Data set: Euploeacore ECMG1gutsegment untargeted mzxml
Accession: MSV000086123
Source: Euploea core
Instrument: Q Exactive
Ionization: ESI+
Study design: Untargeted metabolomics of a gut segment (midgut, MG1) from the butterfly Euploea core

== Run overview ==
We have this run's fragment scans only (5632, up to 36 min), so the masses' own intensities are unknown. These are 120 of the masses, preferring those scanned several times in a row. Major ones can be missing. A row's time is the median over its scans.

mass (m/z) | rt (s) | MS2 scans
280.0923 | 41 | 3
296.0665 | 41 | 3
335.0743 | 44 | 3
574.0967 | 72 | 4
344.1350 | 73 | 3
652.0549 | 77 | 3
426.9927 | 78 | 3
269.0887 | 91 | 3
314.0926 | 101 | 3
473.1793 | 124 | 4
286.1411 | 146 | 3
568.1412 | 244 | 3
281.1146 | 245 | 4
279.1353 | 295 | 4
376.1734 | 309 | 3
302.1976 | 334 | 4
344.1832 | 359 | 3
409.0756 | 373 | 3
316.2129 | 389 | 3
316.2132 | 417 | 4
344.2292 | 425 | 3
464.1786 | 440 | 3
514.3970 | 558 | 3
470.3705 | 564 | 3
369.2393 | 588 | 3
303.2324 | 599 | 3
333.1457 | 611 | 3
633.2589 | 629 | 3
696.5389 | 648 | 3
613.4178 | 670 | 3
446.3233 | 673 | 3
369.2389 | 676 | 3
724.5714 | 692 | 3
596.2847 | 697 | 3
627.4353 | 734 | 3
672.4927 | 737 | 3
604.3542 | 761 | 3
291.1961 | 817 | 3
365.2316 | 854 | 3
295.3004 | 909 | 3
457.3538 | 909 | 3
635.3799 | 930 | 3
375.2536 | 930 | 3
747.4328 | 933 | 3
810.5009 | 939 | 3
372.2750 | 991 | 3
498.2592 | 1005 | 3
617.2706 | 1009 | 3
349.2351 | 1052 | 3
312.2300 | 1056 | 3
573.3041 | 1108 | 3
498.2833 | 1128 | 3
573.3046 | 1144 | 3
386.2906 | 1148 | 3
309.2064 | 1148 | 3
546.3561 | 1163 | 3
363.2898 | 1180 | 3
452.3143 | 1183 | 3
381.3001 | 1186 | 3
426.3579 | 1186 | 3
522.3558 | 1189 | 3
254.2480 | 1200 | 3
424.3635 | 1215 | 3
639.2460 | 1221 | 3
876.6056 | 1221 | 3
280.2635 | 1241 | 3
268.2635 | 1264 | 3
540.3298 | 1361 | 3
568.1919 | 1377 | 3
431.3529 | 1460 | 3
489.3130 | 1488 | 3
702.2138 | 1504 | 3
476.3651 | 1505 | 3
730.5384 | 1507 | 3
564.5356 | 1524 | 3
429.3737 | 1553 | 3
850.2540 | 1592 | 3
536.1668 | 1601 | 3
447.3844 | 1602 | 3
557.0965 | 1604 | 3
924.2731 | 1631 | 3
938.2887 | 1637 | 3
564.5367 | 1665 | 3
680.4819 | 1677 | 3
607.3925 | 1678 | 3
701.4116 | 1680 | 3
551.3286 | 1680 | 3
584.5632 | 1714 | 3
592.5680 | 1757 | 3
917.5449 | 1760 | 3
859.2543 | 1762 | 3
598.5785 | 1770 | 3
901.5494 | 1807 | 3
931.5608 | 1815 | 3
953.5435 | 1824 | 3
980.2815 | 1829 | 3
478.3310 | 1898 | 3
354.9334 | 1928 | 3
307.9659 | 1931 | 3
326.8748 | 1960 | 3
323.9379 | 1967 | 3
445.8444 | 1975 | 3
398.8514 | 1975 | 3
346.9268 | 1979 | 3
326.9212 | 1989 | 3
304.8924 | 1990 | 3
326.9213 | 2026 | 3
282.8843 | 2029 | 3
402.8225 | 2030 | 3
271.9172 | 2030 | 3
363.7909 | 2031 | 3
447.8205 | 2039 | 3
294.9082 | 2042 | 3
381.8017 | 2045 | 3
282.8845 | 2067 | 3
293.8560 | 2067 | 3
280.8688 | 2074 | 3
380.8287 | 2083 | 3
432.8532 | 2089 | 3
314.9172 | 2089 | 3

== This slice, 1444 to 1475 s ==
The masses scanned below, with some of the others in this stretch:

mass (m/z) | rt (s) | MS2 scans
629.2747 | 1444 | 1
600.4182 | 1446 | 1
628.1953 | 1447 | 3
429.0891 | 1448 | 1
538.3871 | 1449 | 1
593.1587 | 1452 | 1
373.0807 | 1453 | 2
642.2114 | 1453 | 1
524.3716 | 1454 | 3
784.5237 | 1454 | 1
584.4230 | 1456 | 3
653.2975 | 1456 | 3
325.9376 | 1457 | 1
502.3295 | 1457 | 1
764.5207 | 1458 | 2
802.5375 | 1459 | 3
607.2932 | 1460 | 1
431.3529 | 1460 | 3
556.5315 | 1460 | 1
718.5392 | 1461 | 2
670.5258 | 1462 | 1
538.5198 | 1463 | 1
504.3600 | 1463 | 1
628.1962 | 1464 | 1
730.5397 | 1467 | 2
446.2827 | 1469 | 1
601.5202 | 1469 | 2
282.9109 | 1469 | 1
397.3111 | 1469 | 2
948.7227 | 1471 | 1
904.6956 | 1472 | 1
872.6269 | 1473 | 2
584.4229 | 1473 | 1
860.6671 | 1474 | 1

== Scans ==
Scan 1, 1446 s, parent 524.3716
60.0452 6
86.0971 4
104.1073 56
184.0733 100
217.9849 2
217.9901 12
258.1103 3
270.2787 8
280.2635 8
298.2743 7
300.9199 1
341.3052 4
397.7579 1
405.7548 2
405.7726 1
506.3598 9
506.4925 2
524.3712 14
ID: Level 3: LPC 18:0 | C26H54NO7P | [M+H]+.
Peak formulas, by exact mass: m/z 524.3712 C26H55NO7P+ precursor; m/z 506.3598 C26H53NO6P+ (H2O lost); m/z 341.3052 C21H41O3+; m/z 298.2743 C18H36NO2+; m/z 280.2635 C18H34NO+; m/z 270.2787 C17H36NO+; m/z 184.0733 C5H15NO4P+; m/z 104.1073 C5H14NO+; m/z 60.0452 C2H6NO+

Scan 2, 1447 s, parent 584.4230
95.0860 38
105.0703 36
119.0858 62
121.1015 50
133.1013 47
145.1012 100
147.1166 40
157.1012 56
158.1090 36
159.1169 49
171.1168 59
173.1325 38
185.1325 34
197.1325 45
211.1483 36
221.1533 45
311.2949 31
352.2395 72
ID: Fragments with one fitting formula: 173.1325 C13H17+, 171.1168 C13H15+, 159.1169 C12H15+, 157.1012 C12H13+, 147.1166 C11H15+, 145.1012 C11H13+, 133.1013 C10H13+, 121.1015 C9H13+, 119.0858 C9H11+, 105.0703 C8H9+, 95.0860 C7H11+. Ranked ion formulas (unconfirmed): C36H59NO3P+, score 0.11.

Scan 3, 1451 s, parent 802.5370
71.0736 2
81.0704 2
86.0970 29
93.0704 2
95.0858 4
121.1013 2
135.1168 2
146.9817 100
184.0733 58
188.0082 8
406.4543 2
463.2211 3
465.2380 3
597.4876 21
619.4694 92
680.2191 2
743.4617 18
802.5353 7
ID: C44H78NNaO8P+; most likely C44H78NO8P as [M+Na]+. No structure assigned.
Peak formulas, by exact mass: m/z 802.5353 C44H78NNaO8P+ precursor; m/z 743.4617 C41H69NaO8P+ (C3H9N lost); m/z 188.0082 C4H8NNaO4P+; m/z 146.9817 C2H5NaO4P+; m/z 86.0970 C5H12N+

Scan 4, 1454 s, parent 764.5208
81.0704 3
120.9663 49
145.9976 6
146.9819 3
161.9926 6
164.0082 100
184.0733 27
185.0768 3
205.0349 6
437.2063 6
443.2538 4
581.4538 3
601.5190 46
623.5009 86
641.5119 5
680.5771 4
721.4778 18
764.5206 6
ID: Composition C41H76NNaO8P+; not identified further.
Peak formulas, by exact mass: m/z 764.5206 C41H76NNaO8P+ precursor; m/z 721.4778 C39H71NaO8P+ (C2H5N lost); m/z 623.5009 C39H68NaO4+; m/z 437.2063 C21H35NaO6P+; m/z 164.0082 C2H8NNaO4P+; m/z 161.9926 C2H6NNaO4P+; m/z 145.9976 C2H6NNaO3P+

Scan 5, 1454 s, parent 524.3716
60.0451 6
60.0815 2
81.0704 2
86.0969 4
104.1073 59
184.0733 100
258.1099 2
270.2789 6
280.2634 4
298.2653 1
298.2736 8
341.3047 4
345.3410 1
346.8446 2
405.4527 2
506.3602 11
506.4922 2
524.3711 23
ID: LPC 18:0, C26H54NO7P, [M+H]+; lysophosphatidylcholine by its class-specific fragments.
Peak formulas, by exact mass: m/z 524.3711 C26H55NO7P+ precursor; m/z 506.3602 C26H53NO6P+ (H2O lost); m/z 298.2736 C18H36NO2+; m/z 280.2634 C18H34NO+; m/z 270.2789 C17H36NO+; m/z 184.0733 C5H15NO4P+; m/z 104.1073 C5H14NO+; m/z 60.0451 C2H6NO+

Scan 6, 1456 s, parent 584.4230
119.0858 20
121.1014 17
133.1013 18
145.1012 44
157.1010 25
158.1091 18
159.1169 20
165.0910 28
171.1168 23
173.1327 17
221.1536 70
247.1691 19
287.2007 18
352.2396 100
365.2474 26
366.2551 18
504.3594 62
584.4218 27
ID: Fragments with one fitting formula: 173.1327 C13H17+, 171.1168 C13H15+, 159.1169 C12H15+, 157.1010 C12H13+, 145.1012 C11H13+, 133.1013 C10H13+, 121.1014 C9H13+, 119.0858 C9H11+.

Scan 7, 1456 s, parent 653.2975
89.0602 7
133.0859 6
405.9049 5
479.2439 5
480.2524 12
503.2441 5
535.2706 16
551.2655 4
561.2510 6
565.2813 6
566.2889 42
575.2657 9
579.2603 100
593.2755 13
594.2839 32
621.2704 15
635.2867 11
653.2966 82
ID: C37H41N4O7+; most likely C37H40N4O7 as [M+H]+. No structure assigned. Likely class: Tetrapyrroles and derivatives.
Peak formulas, by exact mass: m/z 653.2966 C37H41N4O7+ precursor; m/z 635.2867 C37H39N4O6+ (H2O lost); m/z 621.2704 C36H37N4O6+ (CH4O lost); m/z 593.2755 C35H37N4O5+ (C2H4O2 lost); m/z 579.2603 C34H35N4O5+ (C3H6O2 lost); m/z 575.2657 C35H35N4O4+ (C2H6O3 lost); m/z 565.2813 C34H37N4O4+ (C3H4O3 lost); m/z 561.2510 C34H33N4O4+ (C3H8O3 lost); m/z 551.2655 C33H35N4O4+
Structure candidates for C37H40N4O7 [M+H]+, most likely first: C=Cc1c(C)c2cc3nc(c4c5nc(cc6[nH]c(cc1[nH]2)c(C)c6CC)C(C)=C5C(=O)OC4(OC)C(=O)OC)C(CCC(=O)OC)C3C (29%); C=Cc1c2[nH]c(c1C)C=C1N=C(C(=C(O)C(=O)OC)C3=NC(=CC4=NC(=C2)C(C)=C4CC)C(C)=C3C(=O)OC)C(CCC(=O)OC)C1C (24%); CCC1=C(C=O)c2cc3[nH]c(cc4nc(c5c6[nH]c(cc1n2)c(C)c6C(=O)C5(OC)C(=O)OC)C(CCC(=O)OC)C4C)c(C)c3CC (in silico) (3%); something else (44%)

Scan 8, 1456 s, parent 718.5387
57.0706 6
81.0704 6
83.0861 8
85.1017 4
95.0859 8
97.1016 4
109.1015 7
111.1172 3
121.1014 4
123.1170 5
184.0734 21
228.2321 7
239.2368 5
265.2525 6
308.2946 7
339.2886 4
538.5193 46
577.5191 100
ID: Composition C39H77NO8P+; not identified further.
Peak formulas, by exact mass: m/z 577.5191 C37H69O4+; m/z 538.5193 C34H68NO3+; m/z 308.2946 C20H38NO+; m/z 265.2525 C18H33O+; m/z 239.2368 C16H31O+; m/z 228.2321 C14H30NO+; m/z 184.0734 C5H15NO4P+; m/z 123.1170 C9H15+; m/z 109.1015 C8H13+; m/z 97.1016 C7H13+; m/z 95.0859 C7H11+; m/z 83.0861 C6H11+; m/z 81.0704 C6H9+; m/z 57.0706 C4H9+

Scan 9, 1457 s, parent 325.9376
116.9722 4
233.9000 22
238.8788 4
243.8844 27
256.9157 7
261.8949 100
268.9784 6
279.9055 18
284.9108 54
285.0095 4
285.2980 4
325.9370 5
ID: Likely inorganic or metal-containing ion.

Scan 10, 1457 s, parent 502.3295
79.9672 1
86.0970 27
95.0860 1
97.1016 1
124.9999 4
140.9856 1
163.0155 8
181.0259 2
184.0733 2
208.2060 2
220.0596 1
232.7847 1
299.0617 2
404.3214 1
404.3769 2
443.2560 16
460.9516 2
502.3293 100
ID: Best ion formula, uncertain: C26H49NO6P+.
Peak formulas, by exact mass: m/z 502.3293 C26H49NO6P+ precursor; m/z 443.2560 C23H40O6P+ (C3H9N lost); m/z 208.2060 C14H26N+; m/z 184.0733 C5H15NO4P+; m/z 181.0259 C5H10O5P+; m/z 163.0155 C5H8O4P+; m/z 124.9999 C2H6O4P+; m/z 97.1016 C7H13+; m/z 95.0860 C7H11+; m/z 86.0970 C5H12N+

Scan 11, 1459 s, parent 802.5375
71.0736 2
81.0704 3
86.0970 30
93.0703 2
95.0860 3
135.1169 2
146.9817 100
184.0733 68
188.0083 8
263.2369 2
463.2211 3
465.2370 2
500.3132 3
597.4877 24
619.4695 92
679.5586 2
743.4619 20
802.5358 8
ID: C44H78NNaO8P+; most likely C44H78NO8P as [M+Na]+. No structure assigned.
Peak formulas, by exact mass: m/z 802.5358 C44H78NNaO8P+ precursor; m/z 743.4619 C41H69NaO8P+ (C3H9N lost); m/z 188.0083 C4H8NNaO4P+; m/z 146.9817 C2H5NaO4P+; m/z 86.0970 C5H12N+

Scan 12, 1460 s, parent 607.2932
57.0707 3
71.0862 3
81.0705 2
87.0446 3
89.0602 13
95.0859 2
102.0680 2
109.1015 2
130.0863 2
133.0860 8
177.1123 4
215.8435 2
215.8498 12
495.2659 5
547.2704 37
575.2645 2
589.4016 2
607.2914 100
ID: Precursor loses C2H4O2 to 547.2704. Fragments with one fitting formula: 95.0859 C7H11+, 89.0602 C4H9O2+, 87.0446 C4H7O2+, 71.0862 C5H11+, 57.0707 C4H9+. Possible markers: 89.0602 (polyethylene glycol unit).

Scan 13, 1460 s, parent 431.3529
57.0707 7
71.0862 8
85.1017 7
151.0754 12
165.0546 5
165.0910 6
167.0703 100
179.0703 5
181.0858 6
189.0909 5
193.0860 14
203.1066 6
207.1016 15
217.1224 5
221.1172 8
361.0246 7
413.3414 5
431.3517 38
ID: Composition C28H47O3+; not identified further.
Peak formulas, by exact mass: m/z 431.3517 C28H47O3+ precursor; m/z 413.3414 C28H45O2+ (H2O lost); m/z 221.1172 C13H17O3+; m/z 217.1224 C14H17O2+; m/z 207.1016 C12H15O3+; m/z 203.1066 C13H15O2+; m/z 193.0860 C11H13O3+; m/z 189.0909 C12H13O2+; m/z 181.0858 C10H13O3+; m/z 179.0703 C10H11O3+; m/z 167.0703 C9H11O3+; m/z 165.0910 C10H13O2+; m/z 165.0546 C9H9O3+; m/z 151.0754 C9H11O2+; m/z 85.1017 C6H13+; m/z 71.0862 C5H11+; m/z 57.0707 C4H9+

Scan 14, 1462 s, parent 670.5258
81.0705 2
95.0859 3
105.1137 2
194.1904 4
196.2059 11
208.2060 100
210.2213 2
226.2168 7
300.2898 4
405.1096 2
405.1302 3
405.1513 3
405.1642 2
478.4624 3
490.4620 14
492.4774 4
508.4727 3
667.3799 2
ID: Tentatively the lipid HexCer 32:2;O2 (C38H71NO8, [M+H]+).
Peak formulas, by exact mass: m/z 492.4774 C32H62NO2+; m/z 490.4620 C32H60NO2+; m/z 300.2898 C18H38NO2+; m/z 226.2168 C14H28NO+; m/z 208.2060 C14H26N+; m/z 196.2059 C13H26N+

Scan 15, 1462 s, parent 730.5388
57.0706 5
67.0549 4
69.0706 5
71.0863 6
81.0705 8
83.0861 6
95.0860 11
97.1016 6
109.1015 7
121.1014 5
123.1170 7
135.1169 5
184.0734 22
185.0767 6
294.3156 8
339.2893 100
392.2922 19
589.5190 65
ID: Composition C40H77NO8P+; not identified further.
Peak formulas, by exact mass: m/z 589.5190 C38H69O4+; m/z 392.2922 C20H43NO4P+; m/z 339.2893 C21H39O3+; m/z 294.3156 C20H40N+; m/z 184.0734 C5H15NO4P+; m/z 135.1169 C10H15+; m/z 123.1170 C9H15+; m/z 121.1014 C9H13+; m/z 109.1015 C8H13+; m/z 97.1016 C7H13+; m/z 95.0860 C7H11+; m/z 83.0861 C6H11+; m/z 81.0705 C6H9+; m/z 71.0863 C5H11+; m/z 69.0706 C5H9+; m/z 67.0549 C5H7+; m/z 57.0706 C4H9+

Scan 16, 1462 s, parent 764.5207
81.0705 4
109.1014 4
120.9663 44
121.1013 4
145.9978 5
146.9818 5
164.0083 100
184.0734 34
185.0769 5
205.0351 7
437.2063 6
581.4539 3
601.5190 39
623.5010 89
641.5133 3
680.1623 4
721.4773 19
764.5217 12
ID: Composition C41H76NNaO8P+; not identified further.
Peak formulas, by exact mass: m/z 764.5217 C41H76NNaO8P+ precursor; m/z 721.4773 C39H71NaO8P+ (C2H5N lost); m/z 623.5010 C39H68NaO4+; m/z 437.2063 C21H35NaO6P+; m/z 164.0083 C2H8NNaO4P+; m/z 146.9818 C2H5NaO4P+; m/z 145.9978 C2H6NNaO3P+

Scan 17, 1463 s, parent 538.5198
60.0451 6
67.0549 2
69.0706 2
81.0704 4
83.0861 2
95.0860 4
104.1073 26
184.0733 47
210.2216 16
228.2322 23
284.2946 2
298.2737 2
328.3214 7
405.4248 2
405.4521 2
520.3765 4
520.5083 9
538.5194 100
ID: Precursor loses H2O to 520.5083. Fragments with one fitting formula: 104.1073 C5H14NO+, 95.0860 C7H11+, 81.0704 C6H9+, 60.0451 C2H6NO+. Possible markers: 104.1073 (choline).

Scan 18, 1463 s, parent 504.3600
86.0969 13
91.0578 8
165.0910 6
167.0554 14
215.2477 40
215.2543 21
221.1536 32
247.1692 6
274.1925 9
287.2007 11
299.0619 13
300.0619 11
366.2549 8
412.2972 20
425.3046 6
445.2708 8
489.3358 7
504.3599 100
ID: Fragments with one fitting formula: 86.0969 C5H12N+. Possible markers: 86.0969 (leucine or isoleucine immonium).

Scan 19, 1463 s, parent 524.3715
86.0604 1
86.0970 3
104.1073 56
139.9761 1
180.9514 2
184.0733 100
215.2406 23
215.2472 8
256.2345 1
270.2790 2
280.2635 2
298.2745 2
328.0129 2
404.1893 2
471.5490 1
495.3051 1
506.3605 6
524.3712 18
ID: Level 3: LPC 18:0 | C26H54NO7P | [M+H]+.
Peak formulas, by exact mass: m/z 524.3712 C26H55NO7P+ precursor; m/z 506.3605 C26H53NO6P+ (H2O lost); m/z 184.0733 C5H15NO4P+; m/z 104.1073 C5H14NO+

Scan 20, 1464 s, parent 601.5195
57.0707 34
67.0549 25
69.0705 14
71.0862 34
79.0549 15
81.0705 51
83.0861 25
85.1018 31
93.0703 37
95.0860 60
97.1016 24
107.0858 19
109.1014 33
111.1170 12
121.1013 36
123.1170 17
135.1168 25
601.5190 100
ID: Composition C39H69O4+; not identified further.
Peak formulas, by exact mass: m/z 601.5190 C39H69O4+ precursor; m/z 135.1168 C10H15+; m/z 123.1170 C9H15+; m/z 121.1013 C9H13+; m/z 111.1170 C8H15+; m/z 109.1014 C8H13+; m/z 107.0858 C8H11+; m/z 97.1016 C7H13+; m/z 95.0860 C7H11+; m/z 93.0703 C7H9+; m/z 85.1018 C6H13+; m/z 83.0861 C6H11+; m/z 81.0705 C6H9+; m/z 79.0549 C6H7+; m/z 71.0862 C5H11+; m/z 69.0705 C5H9+; m/z 67.0549 C5H7+; m/z 57.0707 C4H9+

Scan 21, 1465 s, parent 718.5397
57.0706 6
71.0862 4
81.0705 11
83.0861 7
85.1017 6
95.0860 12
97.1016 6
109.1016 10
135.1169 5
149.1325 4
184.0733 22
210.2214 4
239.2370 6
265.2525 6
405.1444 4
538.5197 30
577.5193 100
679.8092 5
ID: Composition C39H77NO8P+; not identified further. Likely class: Glycerophospholipids.
Peak formulas, by exact mass: m/z 577.5193 C37H69O4+; m/z 538.5197 C34H68NO3+; m/z 265.2525 C18H33O+; m/z 239.2370 C16H31O+; m/z 210.2214 C14H28N+; m/z 184.0733 C5H15NO4P+; m/z 149.1325 C11H17+; m/z 135.1169 C10H15+; m/z 109.1016 C8H13+; m/z 97.1016 C7H13+; m/z 95.0860 C7H11+; m/z 85.1017 C6H13+; m/z 83.0861 C6H11+; m/z 81.0705 C6H9+; m/z 71.0862 C5H11+; m/z 57.0706 C4H9+

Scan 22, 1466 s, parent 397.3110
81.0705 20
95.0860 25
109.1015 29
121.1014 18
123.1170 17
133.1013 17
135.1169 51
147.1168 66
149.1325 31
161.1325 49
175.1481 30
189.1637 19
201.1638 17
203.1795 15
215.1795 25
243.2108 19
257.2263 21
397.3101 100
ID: Composition C27H41O2+; not identified further.
Peak formulas, by exact mass: m/z 397.3101 C27H41O2+ precursor; m/z 257.2263 C19H29+; m/z 243.2108 C18H27+; m/z 215.1795 C16H23+; m/z 203.1795 C15H23+; m/z 201.1638 C15H21+; m/z 189.1637 C14H21+; m/z 175.1481 C13H19+; m/z 161.1325 C12H17+; m/z 149.1325 C11H17+; m/z 147.1168 C11H15+; m/z 135.1169 C10H15+; m/z 133.1013 C10H13+; m/z 123.1170 C9H15+; m/z 121.1014 C9H13+; m/z 109.1015 C8H13+; m/z 95.0860 C7H11+; m/z 81.0705 C6H9+

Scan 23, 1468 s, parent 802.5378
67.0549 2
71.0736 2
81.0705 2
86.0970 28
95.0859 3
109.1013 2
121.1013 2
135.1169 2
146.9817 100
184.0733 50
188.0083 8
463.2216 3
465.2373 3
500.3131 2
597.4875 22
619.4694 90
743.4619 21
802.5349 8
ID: C44H78NNaO8P+; most likely C44H78NO8P as [M+Na]+. No structure assigned.
Peak formulas, by exact mass: m/z 802.5349 C44H78NNaO8P+ precursor; m/z 743.4619 C41H69NaO8P+ (C3H9N lost); m/z 188.0083 C4H8NNaO4P+; m/z 146.9817 C2H5NaO4P+; m/z 86.0970 C5H12N+

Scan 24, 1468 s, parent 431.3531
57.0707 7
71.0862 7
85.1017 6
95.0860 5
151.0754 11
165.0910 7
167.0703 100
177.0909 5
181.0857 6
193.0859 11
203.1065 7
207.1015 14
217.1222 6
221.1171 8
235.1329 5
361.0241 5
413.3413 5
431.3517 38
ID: Composition C28H47O3+; not identified further.
Peak formulas, by exact mass: m/z 431.3517 C28H47O3+ precursor; m/z 413.3413 C28H45O2+ (H2O lost); m/z 235.1329 C14H19O3+; m/z 221.1171 C13H17O3+; m/z 217.1222 C14H17O2+; m/z 207.1015 C12H15O3+; m/z 203.1065 C13H15O2+; m/z 193.0859 C11H13O3+; m/z 181.0857 C10H13O3+; m/z 177.0909 C11H13O2+; m/z 167.0703 C9H11O3+; m/z 165.0910 C10H13O2+; m/z 151.0754 C9H11O2+; m/z 95.0860 C7H11+; m/z 85.1017 C6H13+; m/z 71.0862 C5H11+; m/z 57.0707 C4H9+

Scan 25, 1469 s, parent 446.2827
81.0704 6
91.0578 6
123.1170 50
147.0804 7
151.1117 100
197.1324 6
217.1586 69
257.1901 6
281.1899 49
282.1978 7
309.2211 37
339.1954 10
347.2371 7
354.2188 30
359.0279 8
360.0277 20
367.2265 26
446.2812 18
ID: Best ion formula, uncertain: C27H41ClNO2+. The call may need more than this one scan.
Peak formulas, by exact mass: m/z 446.2812 C27H41ClNO2+ precursor; m/z 367.2265 C21H34ClNO2+•; m/z 354.2188 C20H33ClNO2+ (C7H8 lost); m/z 309.2211 C22H29O+; m/z 282.1978 C17H29ClN+; m/z 281.1899 C20H25O+; m/z 257.1901 C18H25O+; m/z 217.1586 C15H21O+; m/z 197.1324 C15H17+; m/z 151.1117 C10H15O+; m/z 147.0804 C10H11O+; m/z 123.1170 C9H15+; m/z 81.0704 C6H9+
Structure candidates for C27H41ClNO2 [M]+, most likely first: Strepthonium A, CC(C)(C)CC(C)(C)c1ccc(OCCOCC[N+](C)(C)Cc2ccccc2)c(Cl)c1 (28%); something else (72%)

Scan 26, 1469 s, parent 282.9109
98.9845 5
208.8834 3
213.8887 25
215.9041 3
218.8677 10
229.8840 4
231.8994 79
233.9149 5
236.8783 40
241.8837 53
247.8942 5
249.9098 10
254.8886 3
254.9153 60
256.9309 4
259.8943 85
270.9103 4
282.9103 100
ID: Likely inorganic or metal-containing ion.

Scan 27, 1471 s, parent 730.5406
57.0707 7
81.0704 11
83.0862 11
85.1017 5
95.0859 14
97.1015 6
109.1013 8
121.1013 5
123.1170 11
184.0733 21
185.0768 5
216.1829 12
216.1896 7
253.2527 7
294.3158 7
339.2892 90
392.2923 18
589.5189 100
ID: Composition C40H77NO8P+; not identified further.
Peak formulas, by exact mass: m/z 589.5189 C38H69O4+; m/z 392.2923 C20H43NO4P+; m/z 339.2892 C21H39O3+; m/z 294.3158 C20H40N+; m/z 253.2527 C17H33O+; m/z 184.0733 C5H15NO4P+; m/z 123.1170 C9H15+; m/z 121.1013 C9H13+; m/z 109.1013 C8H13+; m/z 97.1015 C7H13+; m/z 95.0859 C7H11+; m/z 85.1017 C6H13+; m/z 83.0862 C6H11+; m/z 81.0704 C6H9+; m/z 57.0707 C4H9+

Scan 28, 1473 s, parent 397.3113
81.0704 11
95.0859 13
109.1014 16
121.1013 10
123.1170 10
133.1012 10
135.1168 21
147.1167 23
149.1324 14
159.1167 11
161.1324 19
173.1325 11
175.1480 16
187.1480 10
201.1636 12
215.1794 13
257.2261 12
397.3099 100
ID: Composition C27H41O2+; not identified further. Likely class: Steroids and steroid derivatives.
Peak formulas, by exact mass: m/z 397.3099 C27H41O2+ precursor; m/z 257.2261 C19H29+; m/z 215.1794 C16H23+; m/z 201.1636 C15H21+; m/z 187.1480 C14H19+; m/z 175.1480 C13H19+; m/z 173.1325 C13H17+; m/z 161.1324 C12H17+; m/z 159.1167 C12H15+; m/z 149.1324 C11H17+; m/z 147.1167 C11H15+; m/z 135.1168 C10H15+; m/z 133.1012 C10H13+; m/z 123.1170 C9H15+; m/z 121.1013 C9H13+; m/z 109.1014 C8H13+; m/z 95.0859 C7H11+; m/z 81.0704 C6H9+

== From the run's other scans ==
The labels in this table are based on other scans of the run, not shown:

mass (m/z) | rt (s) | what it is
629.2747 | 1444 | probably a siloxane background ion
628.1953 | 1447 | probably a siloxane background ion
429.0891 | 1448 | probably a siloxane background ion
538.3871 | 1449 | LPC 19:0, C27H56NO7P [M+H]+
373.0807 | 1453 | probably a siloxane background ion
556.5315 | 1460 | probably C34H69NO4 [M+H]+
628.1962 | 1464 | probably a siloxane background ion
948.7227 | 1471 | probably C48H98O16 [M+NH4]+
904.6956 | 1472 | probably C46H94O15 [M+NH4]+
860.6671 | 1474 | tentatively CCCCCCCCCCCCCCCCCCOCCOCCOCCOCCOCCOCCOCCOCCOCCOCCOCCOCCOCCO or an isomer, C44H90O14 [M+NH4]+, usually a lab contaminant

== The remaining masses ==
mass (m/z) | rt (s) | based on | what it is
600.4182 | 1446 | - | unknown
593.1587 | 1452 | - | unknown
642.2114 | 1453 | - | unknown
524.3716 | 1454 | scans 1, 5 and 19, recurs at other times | LPC 18:0, C26H54NO7P [M+H]+ (perhaps background, or a peak's tail)
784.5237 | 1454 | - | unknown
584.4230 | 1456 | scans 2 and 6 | unknown
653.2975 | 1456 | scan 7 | probably C37H40N4O7 [M+H]+
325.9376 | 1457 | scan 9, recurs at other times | probably an inorganic or metal-containing ion (perhaps background, or a peak's tail)
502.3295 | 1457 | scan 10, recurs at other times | tentatively C26H49NO6P+ (perhaps background, or a peak's tail)
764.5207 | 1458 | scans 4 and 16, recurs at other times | C41H76NNaO8P+ (perhaps background, or a peak's tail)
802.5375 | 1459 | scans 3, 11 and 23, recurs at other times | probably C44H78NO8P [M+Na]+ (perhaps background, or a peak's tail)
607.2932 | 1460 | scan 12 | unknown
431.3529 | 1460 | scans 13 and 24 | C28H47O3+
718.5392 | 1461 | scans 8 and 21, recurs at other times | C39H77NO8P+ (perhaps background, or a peak's tail)
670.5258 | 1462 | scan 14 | tentatively HexCer 32:2;O2, C38H71NO8 [M+H]+
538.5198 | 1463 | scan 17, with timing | probably [M+H-H2O]+ of the molecule that gives 556.5315 (C34H69NO4)
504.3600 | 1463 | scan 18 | unknown
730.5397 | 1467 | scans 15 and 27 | C40H77NO8P+
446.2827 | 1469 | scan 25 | tentatively C27H41ClNO2+
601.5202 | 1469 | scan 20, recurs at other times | C39H69O4+ (perhaps background, or a peak's tail)
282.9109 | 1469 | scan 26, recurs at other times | probably an inorganic or metal-containing ion (perhaps background, or a peak's tail)
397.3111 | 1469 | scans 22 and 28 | C27H41O2+
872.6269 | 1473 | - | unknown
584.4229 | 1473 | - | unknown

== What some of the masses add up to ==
- At 1460 s, 2 masses probably come from one molecule, C34H69NO4: 556.5315 [M+H]+ and 538.5198 [M+H-H2O]+.